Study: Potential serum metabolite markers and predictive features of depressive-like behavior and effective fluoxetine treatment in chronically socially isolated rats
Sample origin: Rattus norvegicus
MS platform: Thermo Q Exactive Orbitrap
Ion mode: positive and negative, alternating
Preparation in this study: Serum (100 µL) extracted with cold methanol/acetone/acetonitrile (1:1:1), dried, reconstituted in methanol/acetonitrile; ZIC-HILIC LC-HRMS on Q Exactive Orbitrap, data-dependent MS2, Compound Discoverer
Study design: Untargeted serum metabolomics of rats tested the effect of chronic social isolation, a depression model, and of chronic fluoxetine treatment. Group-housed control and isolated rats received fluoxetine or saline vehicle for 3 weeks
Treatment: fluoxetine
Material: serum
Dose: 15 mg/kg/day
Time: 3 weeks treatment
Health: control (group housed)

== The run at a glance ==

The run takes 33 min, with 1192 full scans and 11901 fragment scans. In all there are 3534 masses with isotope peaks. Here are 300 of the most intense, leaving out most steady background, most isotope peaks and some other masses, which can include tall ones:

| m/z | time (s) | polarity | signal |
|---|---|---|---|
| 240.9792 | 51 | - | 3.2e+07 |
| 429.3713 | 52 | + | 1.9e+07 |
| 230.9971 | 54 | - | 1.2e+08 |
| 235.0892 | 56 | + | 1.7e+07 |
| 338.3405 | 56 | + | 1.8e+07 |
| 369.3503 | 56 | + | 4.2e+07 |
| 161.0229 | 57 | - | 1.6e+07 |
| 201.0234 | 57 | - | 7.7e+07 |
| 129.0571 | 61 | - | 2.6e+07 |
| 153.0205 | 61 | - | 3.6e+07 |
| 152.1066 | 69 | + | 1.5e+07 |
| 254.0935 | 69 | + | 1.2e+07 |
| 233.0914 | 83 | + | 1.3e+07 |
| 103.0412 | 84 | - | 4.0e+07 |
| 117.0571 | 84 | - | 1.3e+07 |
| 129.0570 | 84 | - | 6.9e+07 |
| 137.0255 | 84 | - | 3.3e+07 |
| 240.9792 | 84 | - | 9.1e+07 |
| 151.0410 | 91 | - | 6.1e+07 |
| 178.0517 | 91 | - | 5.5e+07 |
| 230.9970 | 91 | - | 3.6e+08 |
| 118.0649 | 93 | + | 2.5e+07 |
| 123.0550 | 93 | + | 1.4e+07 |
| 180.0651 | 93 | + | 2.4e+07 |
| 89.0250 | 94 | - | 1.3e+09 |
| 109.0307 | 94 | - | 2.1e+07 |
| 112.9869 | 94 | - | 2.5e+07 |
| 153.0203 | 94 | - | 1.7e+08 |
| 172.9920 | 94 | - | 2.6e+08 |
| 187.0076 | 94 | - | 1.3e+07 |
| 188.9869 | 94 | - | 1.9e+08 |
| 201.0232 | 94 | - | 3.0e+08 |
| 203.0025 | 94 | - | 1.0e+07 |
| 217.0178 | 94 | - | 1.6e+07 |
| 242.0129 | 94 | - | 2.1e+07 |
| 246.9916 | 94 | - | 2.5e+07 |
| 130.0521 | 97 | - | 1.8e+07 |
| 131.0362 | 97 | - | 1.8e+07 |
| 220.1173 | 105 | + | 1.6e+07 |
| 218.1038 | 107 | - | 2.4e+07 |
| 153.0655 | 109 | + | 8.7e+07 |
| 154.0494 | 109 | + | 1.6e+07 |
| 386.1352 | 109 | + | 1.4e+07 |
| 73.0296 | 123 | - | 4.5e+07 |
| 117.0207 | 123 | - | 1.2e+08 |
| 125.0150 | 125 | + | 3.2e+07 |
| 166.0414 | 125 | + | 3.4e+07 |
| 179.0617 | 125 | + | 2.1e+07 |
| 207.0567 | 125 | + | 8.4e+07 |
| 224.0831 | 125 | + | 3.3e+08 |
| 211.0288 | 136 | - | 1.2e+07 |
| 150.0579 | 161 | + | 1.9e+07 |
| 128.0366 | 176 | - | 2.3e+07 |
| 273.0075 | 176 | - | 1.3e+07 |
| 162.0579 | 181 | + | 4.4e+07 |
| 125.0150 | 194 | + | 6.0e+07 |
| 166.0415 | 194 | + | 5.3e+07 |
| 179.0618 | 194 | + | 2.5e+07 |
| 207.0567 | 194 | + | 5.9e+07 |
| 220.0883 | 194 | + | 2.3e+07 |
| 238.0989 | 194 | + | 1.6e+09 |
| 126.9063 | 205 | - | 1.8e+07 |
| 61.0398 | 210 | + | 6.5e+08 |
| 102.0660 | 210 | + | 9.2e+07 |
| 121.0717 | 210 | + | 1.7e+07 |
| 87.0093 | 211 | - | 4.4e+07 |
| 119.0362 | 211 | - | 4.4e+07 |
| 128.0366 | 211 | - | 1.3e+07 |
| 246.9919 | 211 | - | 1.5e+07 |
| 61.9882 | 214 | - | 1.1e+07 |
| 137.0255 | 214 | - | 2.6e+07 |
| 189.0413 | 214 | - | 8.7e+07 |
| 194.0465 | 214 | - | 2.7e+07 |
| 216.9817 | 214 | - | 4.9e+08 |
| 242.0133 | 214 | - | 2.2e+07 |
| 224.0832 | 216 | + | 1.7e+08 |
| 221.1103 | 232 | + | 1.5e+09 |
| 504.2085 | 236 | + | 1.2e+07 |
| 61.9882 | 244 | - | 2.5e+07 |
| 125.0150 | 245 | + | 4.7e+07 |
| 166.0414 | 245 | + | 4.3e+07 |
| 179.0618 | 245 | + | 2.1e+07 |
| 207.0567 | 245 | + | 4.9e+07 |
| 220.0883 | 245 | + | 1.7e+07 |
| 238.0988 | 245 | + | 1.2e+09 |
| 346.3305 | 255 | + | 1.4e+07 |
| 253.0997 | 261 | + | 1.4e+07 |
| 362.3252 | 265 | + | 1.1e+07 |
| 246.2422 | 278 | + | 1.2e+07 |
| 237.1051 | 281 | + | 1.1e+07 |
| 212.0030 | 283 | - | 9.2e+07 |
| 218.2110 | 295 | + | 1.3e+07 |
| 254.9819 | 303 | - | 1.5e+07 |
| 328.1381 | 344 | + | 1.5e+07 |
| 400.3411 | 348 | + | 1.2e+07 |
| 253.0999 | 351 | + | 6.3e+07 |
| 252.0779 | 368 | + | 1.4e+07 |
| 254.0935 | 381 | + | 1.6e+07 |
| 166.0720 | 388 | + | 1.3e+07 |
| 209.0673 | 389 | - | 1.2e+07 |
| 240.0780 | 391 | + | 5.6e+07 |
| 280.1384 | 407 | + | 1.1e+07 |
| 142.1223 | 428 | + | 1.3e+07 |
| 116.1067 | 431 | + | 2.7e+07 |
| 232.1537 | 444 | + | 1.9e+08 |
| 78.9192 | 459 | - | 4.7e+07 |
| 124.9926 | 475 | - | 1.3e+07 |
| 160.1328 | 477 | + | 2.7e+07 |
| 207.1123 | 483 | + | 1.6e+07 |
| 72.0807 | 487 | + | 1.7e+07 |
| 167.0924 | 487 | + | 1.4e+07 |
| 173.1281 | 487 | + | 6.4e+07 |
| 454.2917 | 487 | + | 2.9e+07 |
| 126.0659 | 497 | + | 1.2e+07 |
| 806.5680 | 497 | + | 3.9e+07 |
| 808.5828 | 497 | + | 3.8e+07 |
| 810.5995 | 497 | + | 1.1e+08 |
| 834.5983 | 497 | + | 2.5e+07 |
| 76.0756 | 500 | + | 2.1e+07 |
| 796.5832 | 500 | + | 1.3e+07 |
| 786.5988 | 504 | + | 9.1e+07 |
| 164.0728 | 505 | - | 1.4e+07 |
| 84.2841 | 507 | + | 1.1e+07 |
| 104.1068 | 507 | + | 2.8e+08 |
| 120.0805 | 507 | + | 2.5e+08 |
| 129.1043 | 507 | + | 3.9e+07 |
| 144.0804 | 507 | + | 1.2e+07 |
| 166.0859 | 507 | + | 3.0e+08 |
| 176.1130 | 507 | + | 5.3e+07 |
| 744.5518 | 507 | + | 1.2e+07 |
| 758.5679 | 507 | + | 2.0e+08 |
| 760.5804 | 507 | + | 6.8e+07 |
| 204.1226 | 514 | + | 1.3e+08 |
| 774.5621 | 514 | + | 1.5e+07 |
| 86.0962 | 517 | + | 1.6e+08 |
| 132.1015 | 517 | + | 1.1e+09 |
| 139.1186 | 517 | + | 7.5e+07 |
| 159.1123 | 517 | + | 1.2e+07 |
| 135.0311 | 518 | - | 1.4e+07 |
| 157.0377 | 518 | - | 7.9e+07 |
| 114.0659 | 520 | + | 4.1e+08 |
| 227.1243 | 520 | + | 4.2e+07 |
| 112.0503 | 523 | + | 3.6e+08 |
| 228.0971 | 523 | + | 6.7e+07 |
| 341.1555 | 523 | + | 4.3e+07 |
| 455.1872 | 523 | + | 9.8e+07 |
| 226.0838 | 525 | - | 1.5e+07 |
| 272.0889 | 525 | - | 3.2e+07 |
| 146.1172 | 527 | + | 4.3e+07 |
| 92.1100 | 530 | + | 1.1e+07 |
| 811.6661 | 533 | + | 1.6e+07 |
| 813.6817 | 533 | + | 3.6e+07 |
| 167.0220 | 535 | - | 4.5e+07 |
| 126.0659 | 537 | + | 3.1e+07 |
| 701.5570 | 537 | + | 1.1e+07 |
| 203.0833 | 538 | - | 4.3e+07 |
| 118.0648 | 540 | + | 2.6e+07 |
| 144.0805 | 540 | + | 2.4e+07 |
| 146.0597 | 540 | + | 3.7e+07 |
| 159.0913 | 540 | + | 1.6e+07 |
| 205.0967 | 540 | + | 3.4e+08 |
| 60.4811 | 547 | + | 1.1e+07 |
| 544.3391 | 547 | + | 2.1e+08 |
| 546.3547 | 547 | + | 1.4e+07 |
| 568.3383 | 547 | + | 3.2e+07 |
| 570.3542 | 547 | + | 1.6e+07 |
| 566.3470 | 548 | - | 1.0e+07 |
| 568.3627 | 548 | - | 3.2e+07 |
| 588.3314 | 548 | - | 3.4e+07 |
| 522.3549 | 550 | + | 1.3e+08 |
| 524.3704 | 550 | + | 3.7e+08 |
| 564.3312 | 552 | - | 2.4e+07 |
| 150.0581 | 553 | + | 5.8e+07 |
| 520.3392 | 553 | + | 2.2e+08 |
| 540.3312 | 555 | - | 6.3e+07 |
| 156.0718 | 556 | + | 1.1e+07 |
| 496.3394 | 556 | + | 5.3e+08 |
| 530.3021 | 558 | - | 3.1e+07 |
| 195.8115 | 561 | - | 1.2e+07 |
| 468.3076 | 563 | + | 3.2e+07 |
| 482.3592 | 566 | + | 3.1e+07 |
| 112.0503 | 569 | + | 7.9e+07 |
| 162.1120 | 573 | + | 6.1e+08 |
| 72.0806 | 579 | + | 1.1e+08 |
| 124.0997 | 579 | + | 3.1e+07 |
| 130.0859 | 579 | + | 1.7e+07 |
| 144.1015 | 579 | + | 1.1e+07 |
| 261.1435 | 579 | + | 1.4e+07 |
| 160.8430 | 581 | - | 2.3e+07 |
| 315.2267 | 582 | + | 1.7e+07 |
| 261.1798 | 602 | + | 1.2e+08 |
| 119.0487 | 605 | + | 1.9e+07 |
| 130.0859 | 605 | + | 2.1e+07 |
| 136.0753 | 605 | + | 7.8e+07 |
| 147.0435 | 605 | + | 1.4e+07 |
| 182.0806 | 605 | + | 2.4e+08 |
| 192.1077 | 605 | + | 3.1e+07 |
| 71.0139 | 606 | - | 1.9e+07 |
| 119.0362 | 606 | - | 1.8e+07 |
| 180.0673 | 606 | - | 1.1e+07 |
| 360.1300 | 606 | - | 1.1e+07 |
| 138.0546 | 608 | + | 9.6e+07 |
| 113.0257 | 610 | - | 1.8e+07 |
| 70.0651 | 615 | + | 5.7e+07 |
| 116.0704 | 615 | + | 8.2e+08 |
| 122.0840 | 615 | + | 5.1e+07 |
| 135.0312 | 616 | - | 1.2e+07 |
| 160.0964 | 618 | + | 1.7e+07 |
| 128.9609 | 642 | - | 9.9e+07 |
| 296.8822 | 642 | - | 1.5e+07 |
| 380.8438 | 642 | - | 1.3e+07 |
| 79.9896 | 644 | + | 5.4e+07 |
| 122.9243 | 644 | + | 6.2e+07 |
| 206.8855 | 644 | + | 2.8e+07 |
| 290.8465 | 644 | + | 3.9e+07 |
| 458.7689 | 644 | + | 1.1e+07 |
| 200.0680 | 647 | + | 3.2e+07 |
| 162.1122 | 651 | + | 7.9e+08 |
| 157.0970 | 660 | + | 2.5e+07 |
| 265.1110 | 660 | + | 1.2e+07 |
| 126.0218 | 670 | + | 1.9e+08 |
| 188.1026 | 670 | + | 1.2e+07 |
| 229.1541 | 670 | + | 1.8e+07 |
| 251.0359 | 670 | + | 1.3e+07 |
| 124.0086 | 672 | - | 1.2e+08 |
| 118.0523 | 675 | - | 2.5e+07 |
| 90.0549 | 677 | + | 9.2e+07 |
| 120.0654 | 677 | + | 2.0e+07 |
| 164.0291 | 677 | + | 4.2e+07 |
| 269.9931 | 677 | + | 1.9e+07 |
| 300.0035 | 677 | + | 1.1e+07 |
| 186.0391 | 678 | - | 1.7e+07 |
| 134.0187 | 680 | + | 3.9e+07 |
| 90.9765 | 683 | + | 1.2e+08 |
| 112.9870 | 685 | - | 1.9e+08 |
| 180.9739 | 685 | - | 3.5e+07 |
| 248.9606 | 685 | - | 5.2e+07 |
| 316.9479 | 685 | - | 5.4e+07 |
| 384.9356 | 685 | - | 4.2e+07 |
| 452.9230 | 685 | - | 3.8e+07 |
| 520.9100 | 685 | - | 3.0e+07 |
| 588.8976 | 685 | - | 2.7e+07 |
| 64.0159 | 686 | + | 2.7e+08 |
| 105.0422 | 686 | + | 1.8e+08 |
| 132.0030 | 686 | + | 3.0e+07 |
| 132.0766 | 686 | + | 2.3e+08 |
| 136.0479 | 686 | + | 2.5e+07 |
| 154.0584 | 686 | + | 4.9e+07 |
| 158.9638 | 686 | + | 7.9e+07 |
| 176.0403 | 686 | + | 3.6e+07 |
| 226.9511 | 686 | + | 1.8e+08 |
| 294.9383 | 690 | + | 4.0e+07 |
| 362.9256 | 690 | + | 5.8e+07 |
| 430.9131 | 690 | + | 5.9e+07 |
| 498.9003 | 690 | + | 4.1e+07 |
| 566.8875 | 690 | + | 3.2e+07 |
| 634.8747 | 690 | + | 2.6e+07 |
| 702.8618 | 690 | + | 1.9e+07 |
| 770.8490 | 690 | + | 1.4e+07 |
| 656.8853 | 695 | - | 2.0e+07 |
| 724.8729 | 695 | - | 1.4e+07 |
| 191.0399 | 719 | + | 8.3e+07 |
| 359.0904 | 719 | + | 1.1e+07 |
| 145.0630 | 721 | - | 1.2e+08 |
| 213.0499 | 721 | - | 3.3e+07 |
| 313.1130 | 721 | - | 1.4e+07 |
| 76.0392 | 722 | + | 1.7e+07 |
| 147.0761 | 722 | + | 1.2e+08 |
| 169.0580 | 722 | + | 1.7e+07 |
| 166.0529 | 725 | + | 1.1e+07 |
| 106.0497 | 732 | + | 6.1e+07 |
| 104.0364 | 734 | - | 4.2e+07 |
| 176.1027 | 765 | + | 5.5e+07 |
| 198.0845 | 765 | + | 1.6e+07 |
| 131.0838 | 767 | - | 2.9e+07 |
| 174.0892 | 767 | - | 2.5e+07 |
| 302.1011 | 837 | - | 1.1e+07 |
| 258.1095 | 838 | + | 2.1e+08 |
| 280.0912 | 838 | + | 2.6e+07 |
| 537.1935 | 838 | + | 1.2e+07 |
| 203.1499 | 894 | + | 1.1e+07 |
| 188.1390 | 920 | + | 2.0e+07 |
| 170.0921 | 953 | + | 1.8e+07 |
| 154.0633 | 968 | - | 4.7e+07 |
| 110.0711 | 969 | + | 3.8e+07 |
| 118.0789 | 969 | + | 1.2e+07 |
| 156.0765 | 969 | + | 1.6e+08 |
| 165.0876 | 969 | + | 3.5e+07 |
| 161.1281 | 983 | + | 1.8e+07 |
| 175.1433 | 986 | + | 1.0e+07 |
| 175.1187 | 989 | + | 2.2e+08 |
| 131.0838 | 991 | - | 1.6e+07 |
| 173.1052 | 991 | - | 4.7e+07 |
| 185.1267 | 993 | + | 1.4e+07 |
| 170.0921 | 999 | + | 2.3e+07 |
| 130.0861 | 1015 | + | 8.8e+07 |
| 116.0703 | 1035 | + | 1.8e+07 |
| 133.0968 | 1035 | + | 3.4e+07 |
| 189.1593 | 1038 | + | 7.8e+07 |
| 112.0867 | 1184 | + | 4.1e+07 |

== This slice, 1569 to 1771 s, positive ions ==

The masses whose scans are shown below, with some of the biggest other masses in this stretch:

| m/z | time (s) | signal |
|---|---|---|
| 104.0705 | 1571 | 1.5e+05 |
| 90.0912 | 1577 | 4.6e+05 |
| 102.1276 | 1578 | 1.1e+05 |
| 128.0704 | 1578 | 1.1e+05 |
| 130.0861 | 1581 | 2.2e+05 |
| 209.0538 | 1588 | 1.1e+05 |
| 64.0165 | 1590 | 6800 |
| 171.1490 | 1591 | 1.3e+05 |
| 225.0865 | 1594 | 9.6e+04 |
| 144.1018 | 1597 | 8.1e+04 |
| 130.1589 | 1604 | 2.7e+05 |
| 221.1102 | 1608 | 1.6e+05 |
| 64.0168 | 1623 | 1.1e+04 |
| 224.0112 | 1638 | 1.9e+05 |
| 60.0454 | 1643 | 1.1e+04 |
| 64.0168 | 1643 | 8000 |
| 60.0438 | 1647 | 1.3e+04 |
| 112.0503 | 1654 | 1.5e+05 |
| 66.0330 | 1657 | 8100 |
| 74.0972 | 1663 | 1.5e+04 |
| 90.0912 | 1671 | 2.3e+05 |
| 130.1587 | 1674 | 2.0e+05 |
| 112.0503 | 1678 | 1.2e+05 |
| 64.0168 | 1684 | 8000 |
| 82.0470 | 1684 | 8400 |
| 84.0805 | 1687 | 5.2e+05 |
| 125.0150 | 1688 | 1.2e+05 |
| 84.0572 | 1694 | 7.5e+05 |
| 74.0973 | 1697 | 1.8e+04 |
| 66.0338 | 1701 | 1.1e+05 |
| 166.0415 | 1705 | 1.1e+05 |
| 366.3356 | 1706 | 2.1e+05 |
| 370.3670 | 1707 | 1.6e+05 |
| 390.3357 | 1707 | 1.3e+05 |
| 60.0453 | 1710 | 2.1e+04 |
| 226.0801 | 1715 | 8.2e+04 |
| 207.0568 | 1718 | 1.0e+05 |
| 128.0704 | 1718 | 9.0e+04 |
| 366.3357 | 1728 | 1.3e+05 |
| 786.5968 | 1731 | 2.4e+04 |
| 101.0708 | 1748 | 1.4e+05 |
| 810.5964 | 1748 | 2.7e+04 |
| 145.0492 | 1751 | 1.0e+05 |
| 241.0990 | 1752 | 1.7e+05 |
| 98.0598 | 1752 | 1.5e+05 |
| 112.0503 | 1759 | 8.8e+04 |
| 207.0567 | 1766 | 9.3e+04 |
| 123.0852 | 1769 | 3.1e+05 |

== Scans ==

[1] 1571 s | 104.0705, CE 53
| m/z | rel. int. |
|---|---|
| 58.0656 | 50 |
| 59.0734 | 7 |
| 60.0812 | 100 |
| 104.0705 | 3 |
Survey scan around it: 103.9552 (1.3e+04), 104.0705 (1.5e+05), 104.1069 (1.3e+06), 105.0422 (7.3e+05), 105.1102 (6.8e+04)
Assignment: Ion C4H10NO2+, likely [M+H]+ of C4H9NO2; structure open. (p = 0.74) The spectrum may be mixed.
Peaks: 58.0656 C3H8N+ (loss of CH2O2); 60.0812 C3H10N+ (loss of CO2); 104.0705 C4H10NO2+ precursor

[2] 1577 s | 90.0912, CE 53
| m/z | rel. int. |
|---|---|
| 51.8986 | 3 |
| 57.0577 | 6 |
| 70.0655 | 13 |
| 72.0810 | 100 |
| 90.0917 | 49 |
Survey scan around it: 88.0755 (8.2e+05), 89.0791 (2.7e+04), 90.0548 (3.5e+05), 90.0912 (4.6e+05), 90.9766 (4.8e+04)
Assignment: Tentatively Dimethylethanolamine, CN(C)CCO or a related isomer (C4H11NO, [M+H]+). (p = 0.52).
Ranked candidates for C4H11NO [M+H]+: Dimethylethanolamine, CN(C)CCO (0.45); none of these (0.55)
Peaks: 72.0810 C4H10N+ (loss of H2O); 90.0917 C4H12NO+ precursor

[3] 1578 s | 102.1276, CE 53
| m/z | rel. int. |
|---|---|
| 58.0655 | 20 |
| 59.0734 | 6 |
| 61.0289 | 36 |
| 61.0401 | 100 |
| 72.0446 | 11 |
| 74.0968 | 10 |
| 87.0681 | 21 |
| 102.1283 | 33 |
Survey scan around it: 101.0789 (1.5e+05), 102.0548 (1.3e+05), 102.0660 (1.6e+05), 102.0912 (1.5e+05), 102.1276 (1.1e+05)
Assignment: The ion is C6H16N+. Some main peaks are unassigned, so the spectrum may be mixed. The spectrum may be mixed.

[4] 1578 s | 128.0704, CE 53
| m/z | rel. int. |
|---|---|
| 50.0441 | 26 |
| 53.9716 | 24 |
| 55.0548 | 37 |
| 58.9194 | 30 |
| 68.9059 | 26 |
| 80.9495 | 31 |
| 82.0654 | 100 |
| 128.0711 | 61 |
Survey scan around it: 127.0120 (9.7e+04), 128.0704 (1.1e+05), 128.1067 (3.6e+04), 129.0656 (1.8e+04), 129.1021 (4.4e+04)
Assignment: The ion is C6H10NO2+.

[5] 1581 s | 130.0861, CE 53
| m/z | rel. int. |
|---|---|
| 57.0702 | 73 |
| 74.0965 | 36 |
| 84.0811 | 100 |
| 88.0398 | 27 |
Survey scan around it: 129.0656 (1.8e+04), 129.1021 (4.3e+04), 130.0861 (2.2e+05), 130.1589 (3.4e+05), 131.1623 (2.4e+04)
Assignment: Ion C6H12NO2+, likely [M+H]+ of C6H11NO2; structure open. (p = 0.77) The spectrum may be mixed.
Ranked candidates for C6H11NO2 [M+H]+: Pipecolic acid, O=C(O)C1CCCCN1 (0.11); none of these (0.89)
Peaks: 57.0702 C4H9+ (loss of C2H3NO2); 74.0965 C4H12N+ (loss of C2O2); 84.0811 C5H10N+ (loss of CH2O2); 88.0398 C3H6NO2+ (loss of C3H6)

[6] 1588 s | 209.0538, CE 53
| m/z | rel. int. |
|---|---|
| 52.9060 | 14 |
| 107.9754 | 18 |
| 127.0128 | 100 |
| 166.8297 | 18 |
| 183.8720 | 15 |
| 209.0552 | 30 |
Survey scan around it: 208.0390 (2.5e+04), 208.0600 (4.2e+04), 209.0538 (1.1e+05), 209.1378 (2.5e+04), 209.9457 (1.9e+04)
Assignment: The ion is C12H12ClO+. The selected precursor is its M+2 isotope peak.

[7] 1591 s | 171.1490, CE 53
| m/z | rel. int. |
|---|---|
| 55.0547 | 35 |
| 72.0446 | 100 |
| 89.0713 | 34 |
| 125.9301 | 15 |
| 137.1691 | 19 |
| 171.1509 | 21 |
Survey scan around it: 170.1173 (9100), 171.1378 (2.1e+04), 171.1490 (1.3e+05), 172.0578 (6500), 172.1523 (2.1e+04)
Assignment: Ion C9H19N2O+, likely [M+H]+ of C9H18N2O; structure open. (p = 0.81). Likely class: Organic carbonic acids and derivatives.
Ranked candidates for C9H18N2O [M+H]+: 3-Cyclohexyl-1,1-dimethylurea, CN(C)C(=O)NC1CCCCC1 (0.37); 1-Cyclohexyl-3-ethylurea, CCNC(=O)NC1CCCCC1 (0.05); none of these (0.58)
Peaks: 55.0547 C4H7+; 72.0446 C3H6NO+ (loss of C6H13N); 89.0713 C3H9N2O+ (loss of C6H10); 171.1509 C9H19N2O+ precursor

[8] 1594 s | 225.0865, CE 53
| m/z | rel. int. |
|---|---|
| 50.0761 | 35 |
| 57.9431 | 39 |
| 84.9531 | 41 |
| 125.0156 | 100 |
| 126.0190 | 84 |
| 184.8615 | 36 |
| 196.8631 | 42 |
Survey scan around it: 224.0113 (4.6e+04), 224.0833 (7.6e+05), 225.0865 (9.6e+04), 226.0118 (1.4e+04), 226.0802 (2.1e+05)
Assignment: Tentative composition C10H13N2O4+. A better scan would help confirm this. Some main peaks are unassigned, so the spectrum may be mixed.

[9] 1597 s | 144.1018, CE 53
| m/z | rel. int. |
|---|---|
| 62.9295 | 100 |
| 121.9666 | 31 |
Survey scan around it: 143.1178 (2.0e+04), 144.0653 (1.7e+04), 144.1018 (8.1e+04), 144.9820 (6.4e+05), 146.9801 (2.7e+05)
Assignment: Tentative composition C7H14NO2+. Some main peaks are unassigned, so the spectrum may be mixed.

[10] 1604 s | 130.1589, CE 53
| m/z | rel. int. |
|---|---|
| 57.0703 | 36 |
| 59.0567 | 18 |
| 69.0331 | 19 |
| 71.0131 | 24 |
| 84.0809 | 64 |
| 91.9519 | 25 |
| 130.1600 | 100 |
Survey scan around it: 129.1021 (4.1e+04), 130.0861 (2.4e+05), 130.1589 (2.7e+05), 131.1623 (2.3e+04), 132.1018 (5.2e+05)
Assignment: Tentative composition C8H20N+. Some main peaks are unassigned, so the spectrum may be mixed.

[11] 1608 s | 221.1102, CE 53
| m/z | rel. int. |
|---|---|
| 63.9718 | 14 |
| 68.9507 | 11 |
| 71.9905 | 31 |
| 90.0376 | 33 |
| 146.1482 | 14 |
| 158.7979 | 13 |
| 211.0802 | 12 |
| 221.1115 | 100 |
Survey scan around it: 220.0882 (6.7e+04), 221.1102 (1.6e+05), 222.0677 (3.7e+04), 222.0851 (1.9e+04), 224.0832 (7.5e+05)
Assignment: Tentatively Xylazine, Cc1cccc(C)c1NC1=NCCCS1 (C12H16N2S, [M+H]+). (p = 0.64). Likely class: Benzene and substituted derivatives.
Ranked candidates for C12H16N2S [M+H]+: Xylazine, Cc1cccc(C)c1NC1=NCCCS1 (0.64); N-(2,5-dimethylphenyl)-5,6-dihydro-4H-1,3-thiazin-2-amine, Cc1ccc(C)c(NC2=NCCCS2)c1 (0.03); none of these (0.33)
Peaks: 71.9905 C2H2NS+; 90.0376 C3H8NS+; 221.1115 C12H17N2S+ precursor

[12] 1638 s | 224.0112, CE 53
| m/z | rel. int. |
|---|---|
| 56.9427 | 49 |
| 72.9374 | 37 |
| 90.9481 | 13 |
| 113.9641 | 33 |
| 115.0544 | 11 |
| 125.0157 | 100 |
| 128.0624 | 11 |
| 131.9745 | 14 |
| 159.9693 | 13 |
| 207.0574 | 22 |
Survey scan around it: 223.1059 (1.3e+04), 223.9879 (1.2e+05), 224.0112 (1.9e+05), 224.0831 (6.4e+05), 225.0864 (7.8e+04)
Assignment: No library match. No formula scored well. The spectrum may be mixed.

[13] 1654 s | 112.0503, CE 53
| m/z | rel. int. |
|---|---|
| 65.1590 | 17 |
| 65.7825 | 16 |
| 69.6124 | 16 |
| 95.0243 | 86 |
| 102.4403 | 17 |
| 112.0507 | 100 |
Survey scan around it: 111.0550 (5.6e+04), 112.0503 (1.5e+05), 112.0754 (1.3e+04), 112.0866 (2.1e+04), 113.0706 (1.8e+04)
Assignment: Ion C4H6N3O+, likely [M+H]+ of C4H5N3O; structure open. A better scan would help confirm this. (p = 0.81).
Ranked candidates for C4H5N3O [M+H]+: Cytosine, N=c1ccnc(O)[nH]1 (0.31); none of these (0.69)
Peaks: 95.0243 C4H3N2O+ (loss of NH3); 112.0507 C4H6N3O+ precursor

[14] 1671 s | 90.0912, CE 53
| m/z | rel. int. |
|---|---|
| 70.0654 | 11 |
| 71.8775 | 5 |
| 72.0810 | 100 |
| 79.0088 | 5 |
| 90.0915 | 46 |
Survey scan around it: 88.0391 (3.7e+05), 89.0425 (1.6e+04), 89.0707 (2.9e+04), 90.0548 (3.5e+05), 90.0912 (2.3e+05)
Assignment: Ion C4H12NO+, likely [M+H]+ of C4H11NO; structure open. (p = 0.93).
Ranked candidates for C4H11NO [M+H]+: Dimethylethanolamine, CN(C)CCO (0.41); 2-(ethylamino)ethanol, CCNCCO (0.10); N-methylpropan-1-amine oxide, CCC[NH+](C)[O-] (0.07); none of these (0.42)
Peaks: 72.0810 C4H10N+ (loss of H2O); 90.0915 C4H12NO+ precursor

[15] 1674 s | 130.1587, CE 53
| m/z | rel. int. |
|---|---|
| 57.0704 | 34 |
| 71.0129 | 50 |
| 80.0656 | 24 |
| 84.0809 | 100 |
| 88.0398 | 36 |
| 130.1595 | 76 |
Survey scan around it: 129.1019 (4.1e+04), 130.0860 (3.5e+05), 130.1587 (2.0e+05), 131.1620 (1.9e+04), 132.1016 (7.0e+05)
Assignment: Tentative composition C8H20N+. Some main peaks are unassigned, so the spectrum may be mixed. The spectrum may be mixed.

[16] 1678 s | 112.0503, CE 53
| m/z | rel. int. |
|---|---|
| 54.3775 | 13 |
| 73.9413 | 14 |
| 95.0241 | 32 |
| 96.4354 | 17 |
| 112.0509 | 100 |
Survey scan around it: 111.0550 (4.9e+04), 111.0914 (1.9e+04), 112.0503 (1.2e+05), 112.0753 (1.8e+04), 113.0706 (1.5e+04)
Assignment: The ion is C4H6N3O+. A better scan would help confirm this.

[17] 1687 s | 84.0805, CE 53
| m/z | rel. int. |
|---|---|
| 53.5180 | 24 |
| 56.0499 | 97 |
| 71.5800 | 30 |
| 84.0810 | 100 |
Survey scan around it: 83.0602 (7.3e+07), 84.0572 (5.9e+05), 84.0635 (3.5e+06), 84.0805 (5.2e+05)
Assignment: The ion is C5H10N+. A better scan would help confirm this. (p = 0.98) The spectrum may be mixed.
Ranked candidates for C5H9N [M+H]+: 1,2,3,6-Tetrahydropyridine, C1=CCNCC1 (0.24); 2-methyl-3-methylideneazetidine, C=C1CNC1C (0.04); 2-Methylbutyronitrile, CCC(C)C#N (0.04); none of these (0.68)
Peaks: 56.0499 C3H6N+ (loss of C2H4); 84.0810 C5H10N+ precursor

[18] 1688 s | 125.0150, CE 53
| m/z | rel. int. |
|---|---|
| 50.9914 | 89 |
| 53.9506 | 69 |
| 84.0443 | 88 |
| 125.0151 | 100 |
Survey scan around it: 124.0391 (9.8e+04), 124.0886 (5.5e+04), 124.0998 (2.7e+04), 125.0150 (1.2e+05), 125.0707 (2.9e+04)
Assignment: Tentative composition C7H6Cl+. Possibly formed in the source. Some main peaks are unassigned, so the spectrum may be mixed.

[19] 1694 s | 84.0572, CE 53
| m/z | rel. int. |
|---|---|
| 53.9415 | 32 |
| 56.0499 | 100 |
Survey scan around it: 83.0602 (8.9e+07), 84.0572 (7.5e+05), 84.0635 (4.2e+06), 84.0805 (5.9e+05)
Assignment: Ion C3H6N3+, likely [M+H]+ of C3H5N3; structure open. The spectrum may be mixed.

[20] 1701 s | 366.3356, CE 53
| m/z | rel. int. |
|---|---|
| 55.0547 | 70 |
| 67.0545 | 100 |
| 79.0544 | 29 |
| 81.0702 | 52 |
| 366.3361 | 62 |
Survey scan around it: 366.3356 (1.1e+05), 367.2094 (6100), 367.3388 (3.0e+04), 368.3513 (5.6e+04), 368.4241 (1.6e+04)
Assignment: The ion is C23H44NO2+. (p = 0.99).
Peaks: 55.0547 C4H7+; 67.0545 C5H7+; 79.0544 C6H7+; 81.0702 C6H9+; 366.3361 C23H44NO2+ precursor

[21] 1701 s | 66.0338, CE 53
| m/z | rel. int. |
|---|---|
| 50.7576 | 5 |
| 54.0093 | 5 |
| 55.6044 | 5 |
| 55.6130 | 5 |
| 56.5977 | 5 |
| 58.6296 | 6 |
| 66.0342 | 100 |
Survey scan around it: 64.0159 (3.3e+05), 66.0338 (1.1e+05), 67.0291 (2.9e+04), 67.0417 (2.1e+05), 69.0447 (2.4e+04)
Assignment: Tentative composition C4H4N+. Another ion of the same compound would help confirm this.

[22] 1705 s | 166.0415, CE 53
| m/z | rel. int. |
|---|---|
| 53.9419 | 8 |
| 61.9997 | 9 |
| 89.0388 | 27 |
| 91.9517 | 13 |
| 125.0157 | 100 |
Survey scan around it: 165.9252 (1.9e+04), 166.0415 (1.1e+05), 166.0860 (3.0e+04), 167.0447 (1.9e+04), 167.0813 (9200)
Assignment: The ion is C9H9ClN+. (p = 0.97). Likely class: Benzene and substituted derivatives. A better scan would help confirm this.
Peaks: 89.0388 C7H5+ (loss of C2H4ClN); 125.0157 C7H6Cl+ (loss of C2H3N)

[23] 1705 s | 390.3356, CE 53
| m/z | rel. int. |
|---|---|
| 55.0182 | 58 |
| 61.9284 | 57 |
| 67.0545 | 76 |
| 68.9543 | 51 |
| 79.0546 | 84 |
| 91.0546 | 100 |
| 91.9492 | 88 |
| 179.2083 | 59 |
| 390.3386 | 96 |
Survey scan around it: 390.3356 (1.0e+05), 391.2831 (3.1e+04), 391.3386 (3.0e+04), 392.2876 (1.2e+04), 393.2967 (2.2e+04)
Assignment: Tentative composition C25H44NO2+. (p = 0.75).
Peaks: 55.0182 C3H3O+; 67.0545 C5H7+; 79.0546 C6H7+; 91.0546 C7H7+; 390.3386 C25H44NO2+ precursor

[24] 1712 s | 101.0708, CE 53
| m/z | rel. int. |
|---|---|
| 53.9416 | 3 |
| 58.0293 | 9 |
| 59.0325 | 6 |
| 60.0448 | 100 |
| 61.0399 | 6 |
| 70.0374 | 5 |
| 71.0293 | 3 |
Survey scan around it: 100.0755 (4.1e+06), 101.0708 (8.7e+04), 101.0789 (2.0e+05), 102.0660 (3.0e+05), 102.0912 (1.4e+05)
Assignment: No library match. Candidate ion formulas, none certain: C4H9N2O+, score 0.58. Top candidate: [M+H]+ of C4H8N2O. Assuming C4H9N2O+: fragments: 60.0448 C2H6NO+, 58.0293 C2H4NO+. The spectrum may be mixed.

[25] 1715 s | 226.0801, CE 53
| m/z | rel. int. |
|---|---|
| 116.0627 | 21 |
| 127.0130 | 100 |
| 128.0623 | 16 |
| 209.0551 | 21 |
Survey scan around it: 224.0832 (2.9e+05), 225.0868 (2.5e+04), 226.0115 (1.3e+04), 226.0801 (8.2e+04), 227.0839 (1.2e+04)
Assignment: The ion is C12H15ClNO+. The selected precursor is its M+2 isotope peak.

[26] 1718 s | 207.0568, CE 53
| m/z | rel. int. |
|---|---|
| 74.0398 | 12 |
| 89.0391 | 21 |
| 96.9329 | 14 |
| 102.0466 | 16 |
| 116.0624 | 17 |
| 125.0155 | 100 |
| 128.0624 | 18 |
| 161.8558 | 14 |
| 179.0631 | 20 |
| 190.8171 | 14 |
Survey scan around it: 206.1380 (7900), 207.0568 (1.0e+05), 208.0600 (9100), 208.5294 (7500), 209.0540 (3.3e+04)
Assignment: The ion is C12H12ClO+. A better scan would help confirm this. (p = 0.94).
Peaks: 89.0391 C7H5+; 102.0466 C8H6+•; 116.0624 C9H8+•; 125.0155 C7H6Cl+ (loss of C5H6O); 128.0624 C10H8+•; 179.0631 C11H12Cl+ (loss of CO)

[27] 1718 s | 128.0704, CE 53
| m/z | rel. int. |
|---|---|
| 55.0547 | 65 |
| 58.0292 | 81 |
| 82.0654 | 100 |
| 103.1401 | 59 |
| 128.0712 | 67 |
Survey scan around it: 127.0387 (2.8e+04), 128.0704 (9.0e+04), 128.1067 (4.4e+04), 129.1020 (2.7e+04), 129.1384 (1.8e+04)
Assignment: Ion C6H10NO2+, likely [M+H]+ of C6H9NO2; structure open. (p = 0.71).
Ranked candidates for C6H9NO2 [M+H]+: 2,3,4,5-tetrahydropyridine-2-carboxylic acid, O=C(O)C1CCCC=N1 (0.35); 4-Methylene-proline, C=C1CNC(C(=O)O)C1 (0.13); 3-azabicyclo[3.1.0]hexane-2-carboxylic acid, O=C(O)C1NCC2CC21 (0.05); none of these (0.47)
Peaks: 55.0547 C4H7+ (loss of C2H3NO2); 58.0292 C2H4NO+ (loss of C4H6O); 82.0654 C5H8N+ (loss of CH2O2); 128.0712 C6H10NO2+ precursor

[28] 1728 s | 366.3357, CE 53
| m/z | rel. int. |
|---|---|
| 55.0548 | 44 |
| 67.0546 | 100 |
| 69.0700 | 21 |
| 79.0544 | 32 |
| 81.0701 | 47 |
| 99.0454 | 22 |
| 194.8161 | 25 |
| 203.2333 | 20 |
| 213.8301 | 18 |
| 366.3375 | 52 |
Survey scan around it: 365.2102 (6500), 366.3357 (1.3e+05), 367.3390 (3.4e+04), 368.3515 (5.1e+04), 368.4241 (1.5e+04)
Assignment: The ion is C23H44NO2+. (p = 0.99).
Peaks: 55.0548 C4H7+; 67.0546 C5H7+; 69.0700 C5H9+; 79.0544 C6H7+; 81.0701 C6H9+; 366.3375 C23H44NO2+ precursor

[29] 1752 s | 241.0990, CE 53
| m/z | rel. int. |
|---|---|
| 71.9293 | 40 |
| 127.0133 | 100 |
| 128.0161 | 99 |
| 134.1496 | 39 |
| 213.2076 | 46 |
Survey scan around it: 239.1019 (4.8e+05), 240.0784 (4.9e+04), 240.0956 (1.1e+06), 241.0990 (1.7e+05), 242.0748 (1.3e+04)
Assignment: Tentative composition C11H15N2O4+. The selected precursor is its M+2 isotope peak.

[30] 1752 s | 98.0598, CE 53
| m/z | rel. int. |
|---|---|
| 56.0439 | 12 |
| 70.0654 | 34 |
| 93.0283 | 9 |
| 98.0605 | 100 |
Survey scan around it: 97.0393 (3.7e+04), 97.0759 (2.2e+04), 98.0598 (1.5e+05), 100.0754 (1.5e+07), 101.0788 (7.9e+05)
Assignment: The ion is C5H8NO+. (p = 1.00).
Ranked candidates for C5H9NO2 [M+H-H2O]+: Proline, O=C(O)C1CCCN1 (0.11); none of these (0.89)
Peaks: 70.0654 C4H8N+ (loss of CO); 98.0605 C5H8NO+ precursor

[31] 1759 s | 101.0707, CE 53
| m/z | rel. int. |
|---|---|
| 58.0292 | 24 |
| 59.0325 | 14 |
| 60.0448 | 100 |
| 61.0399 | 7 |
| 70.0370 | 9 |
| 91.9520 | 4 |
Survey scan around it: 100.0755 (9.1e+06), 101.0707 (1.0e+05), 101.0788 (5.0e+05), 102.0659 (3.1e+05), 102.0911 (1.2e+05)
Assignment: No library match. Candidate ion formulas, none certain: C4H9N2O+, score 0.58. Top candidate: [M+H]+ of C4H8N2O. Assuming C4H9N2O+: fragments: 60.0448 C2H6NO+, 58.0292 C2H4NO+. The spectrum may be mixed.

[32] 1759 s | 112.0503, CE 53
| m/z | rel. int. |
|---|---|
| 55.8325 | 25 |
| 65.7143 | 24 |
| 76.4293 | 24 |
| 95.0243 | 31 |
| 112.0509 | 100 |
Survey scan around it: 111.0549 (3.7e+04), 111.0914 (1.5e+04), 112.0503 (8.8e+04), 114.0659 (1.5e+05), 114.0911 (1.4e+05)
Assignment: The ion is C4H6N3O+. A better scan would help confirm this.

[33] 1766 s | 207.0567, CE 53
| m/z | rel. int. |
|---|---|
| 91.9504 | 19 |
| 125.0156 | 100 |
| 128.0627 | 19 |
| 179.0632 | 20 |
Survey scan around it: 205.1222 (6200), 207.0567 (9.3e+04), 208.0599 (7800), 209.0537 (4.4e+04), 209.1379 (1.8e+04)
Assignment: Tentative composition C12H12ClO+. Possibly formed in the source. (p = 0.85).
Peaks: 125.0156 C7H6Cl+ (loss of C5H6O); 128.0627 C10H8+•; 179.0632 C11H12Cl+ (loss of CO)

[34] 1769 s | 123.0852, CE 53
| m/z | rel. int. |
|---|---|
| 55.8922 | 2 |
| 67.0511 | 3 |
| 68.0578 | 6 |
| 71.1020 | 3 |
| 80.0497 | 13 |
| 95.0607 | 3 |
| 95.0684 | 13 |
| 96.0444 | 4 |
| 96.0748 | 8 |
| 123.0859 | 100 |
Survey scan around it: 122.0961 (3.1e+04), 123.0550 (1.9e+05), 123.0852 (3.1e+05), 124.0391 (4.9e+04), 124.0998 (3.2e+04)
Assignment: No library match. No formula scored well. Losses from the precursor: HCN to 96.0748.

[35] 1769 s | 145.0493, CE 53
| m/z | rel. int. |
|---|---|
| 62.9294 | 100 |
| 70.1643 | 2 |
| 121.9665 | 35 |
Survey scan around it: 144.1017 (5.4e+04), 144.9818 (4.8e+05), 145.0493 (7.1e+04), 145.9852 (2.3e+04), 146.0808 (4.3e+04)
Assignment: Tentative composition C6H9O4+. A better scan would help confirm this. Some main peaks are unassigned, so the spectrum may be mixed. The spectrum may be mixed.

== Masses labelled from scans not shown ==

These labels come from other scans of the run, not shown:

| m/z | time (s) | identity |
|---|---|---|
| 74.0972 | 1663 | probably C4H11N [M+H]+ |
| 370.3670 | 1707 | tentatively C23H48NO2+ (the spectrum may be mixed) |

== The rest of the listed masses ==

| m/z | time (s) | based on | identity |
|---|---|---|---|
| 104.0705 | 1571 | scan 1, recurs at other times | probably C4H9NO2 [M+H]+ (the spectrum may be mixed) (perhaps background, or a peak's tail) |
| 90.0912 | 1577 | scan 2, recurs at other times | tentatively Dimethylethanolamine or an isomer, C4H11NO [M+H]+ (perhaps background, or a peak's tail) |
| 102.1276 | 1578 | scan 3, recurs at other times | probably C6H16N+ (the spectrum may be mixed) (perhaps background, or a peak's tail) |
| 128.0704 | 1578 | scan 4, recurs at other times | probably C6H10NO2+ (perhaps background, or a peak's tail) |
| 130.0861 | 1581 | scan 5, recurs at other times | probably C6H11NO2 [M+H]+ (the spectrum may be mixed) (perhaps background, or a peak's tail) |
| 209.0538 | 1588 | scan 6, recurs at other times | perhaps an isotope peak of C12H12ClO+ (perhaps background, or a peak's tail) |
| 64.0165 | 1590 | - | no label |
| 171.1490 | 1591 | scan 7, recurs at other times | probably C9H18N2O [M+H]+ (perhaps background, or a peak's tail) |
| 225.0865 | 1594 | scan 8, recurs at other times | tentatively C10H13N2O4+ (the spectrum may be mixed) (perhaps background, or a peak's tail) |
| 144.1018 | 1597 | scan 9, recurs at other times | tentatively C7H14NO2+ (the spectrum may be mixed) (perhaps background, or a peak's tail) |
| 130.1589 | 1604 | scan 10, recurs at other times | tentatively C8H20N+ (the spectrum may be mixed) (perhaps background, or a peak's tail) |
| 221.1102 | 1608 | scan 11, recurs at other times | tentatively Xylazine, C12H16N2S [M+H]+ (perhaps background, or a peak's tail) |
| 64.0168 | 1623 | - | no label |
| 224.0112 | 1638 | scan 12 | no label |
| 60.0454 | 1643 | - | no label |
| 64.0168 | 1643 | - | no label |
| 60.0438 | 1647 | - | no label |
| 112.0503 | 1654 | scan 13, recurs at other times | probably C4H5N3O [M+H]+ (perhaps background, or a peak's tail) |
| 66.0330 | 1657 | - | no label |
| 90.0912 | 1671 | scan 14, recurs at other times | probably C4H11NO [M+H]+ (perhaps background, or a peak's tail) |
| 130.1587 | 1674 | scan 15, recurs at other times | tentatively C8H20N+ (the spectrum may be mixed) (perhaps background, or a peak's tail) |
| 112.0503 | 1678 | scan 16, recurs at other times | probably C4H6N3O+ (perhaps background, or a peak's tail) |
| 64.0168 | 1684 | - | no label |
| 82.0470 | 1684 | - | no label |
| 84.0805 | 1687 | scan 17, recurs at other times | probably C5H10N+ (the spectrum may be mixed) (perhaps background, or a peak's tail) |
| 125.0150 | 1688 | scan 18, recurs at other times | tentatively C7H6Cl+ (the spectrum may be mixed) (perhaps background, or a peak's tail) |
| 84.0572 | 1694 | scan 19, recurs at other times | probably C3H5N3 [M+H]+ (the spectrum may be mixed) (perhaps background, or a peak's tail) |
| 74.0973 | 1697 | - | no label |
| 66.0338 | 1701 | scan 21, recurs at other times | tentatively C4H4N+ (perhaps background, or a peak's tail) |
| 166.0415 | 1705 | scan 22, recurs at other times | probably C9H9ClN+ (perhaps background, or a peak's tail) |
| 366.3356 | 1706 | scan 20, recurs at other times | C23H44NO2+ (perhaps background, or a peak's tail) |
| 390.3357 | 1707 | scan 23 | tentatively C25H44NO2+ |
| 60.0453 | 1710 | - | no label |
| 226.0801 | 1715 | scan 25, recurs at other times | perhaps an isotope peak of C12H15ClNO+ (perhaps background, or a peak's tail) |
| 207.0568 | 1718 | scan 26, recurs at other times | probably C12H12ClO+ (perhaps background, or a peak's tail) |
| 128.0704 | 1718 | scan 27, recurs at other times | probably C6H9NO2 [M+H]+ (perhaps background, or a peak's tail) |
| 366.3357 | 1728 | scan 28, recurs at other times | C23H44NO2+ (perhaps background, or a peak's tail) |
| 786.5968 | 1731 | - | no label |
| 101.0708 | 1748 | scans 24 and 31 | no label |
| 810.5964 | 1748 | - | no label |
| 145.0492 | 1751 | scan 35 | tentatively C6H9O4+ (the spectrum may be mixed) |
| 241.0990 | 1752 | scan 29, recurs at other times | perhaps an isotope peak of C11H15N2O4+ (perhaps background, or a peak's tail) |
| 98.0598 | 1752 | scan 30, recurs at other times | C5H8NO+ (perhaps background, or a peak's tail) |
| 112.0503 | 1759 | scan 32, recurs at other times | probably C4H6N3O+ (perhaps background, or a peak's tail) |
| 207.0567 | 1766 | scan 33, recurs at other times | tentatively C12H12ClO+ (perhaps background, or a peak's tail) |
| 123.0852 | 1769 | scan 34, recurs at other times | no label (perhaps background, or a peak's tail) |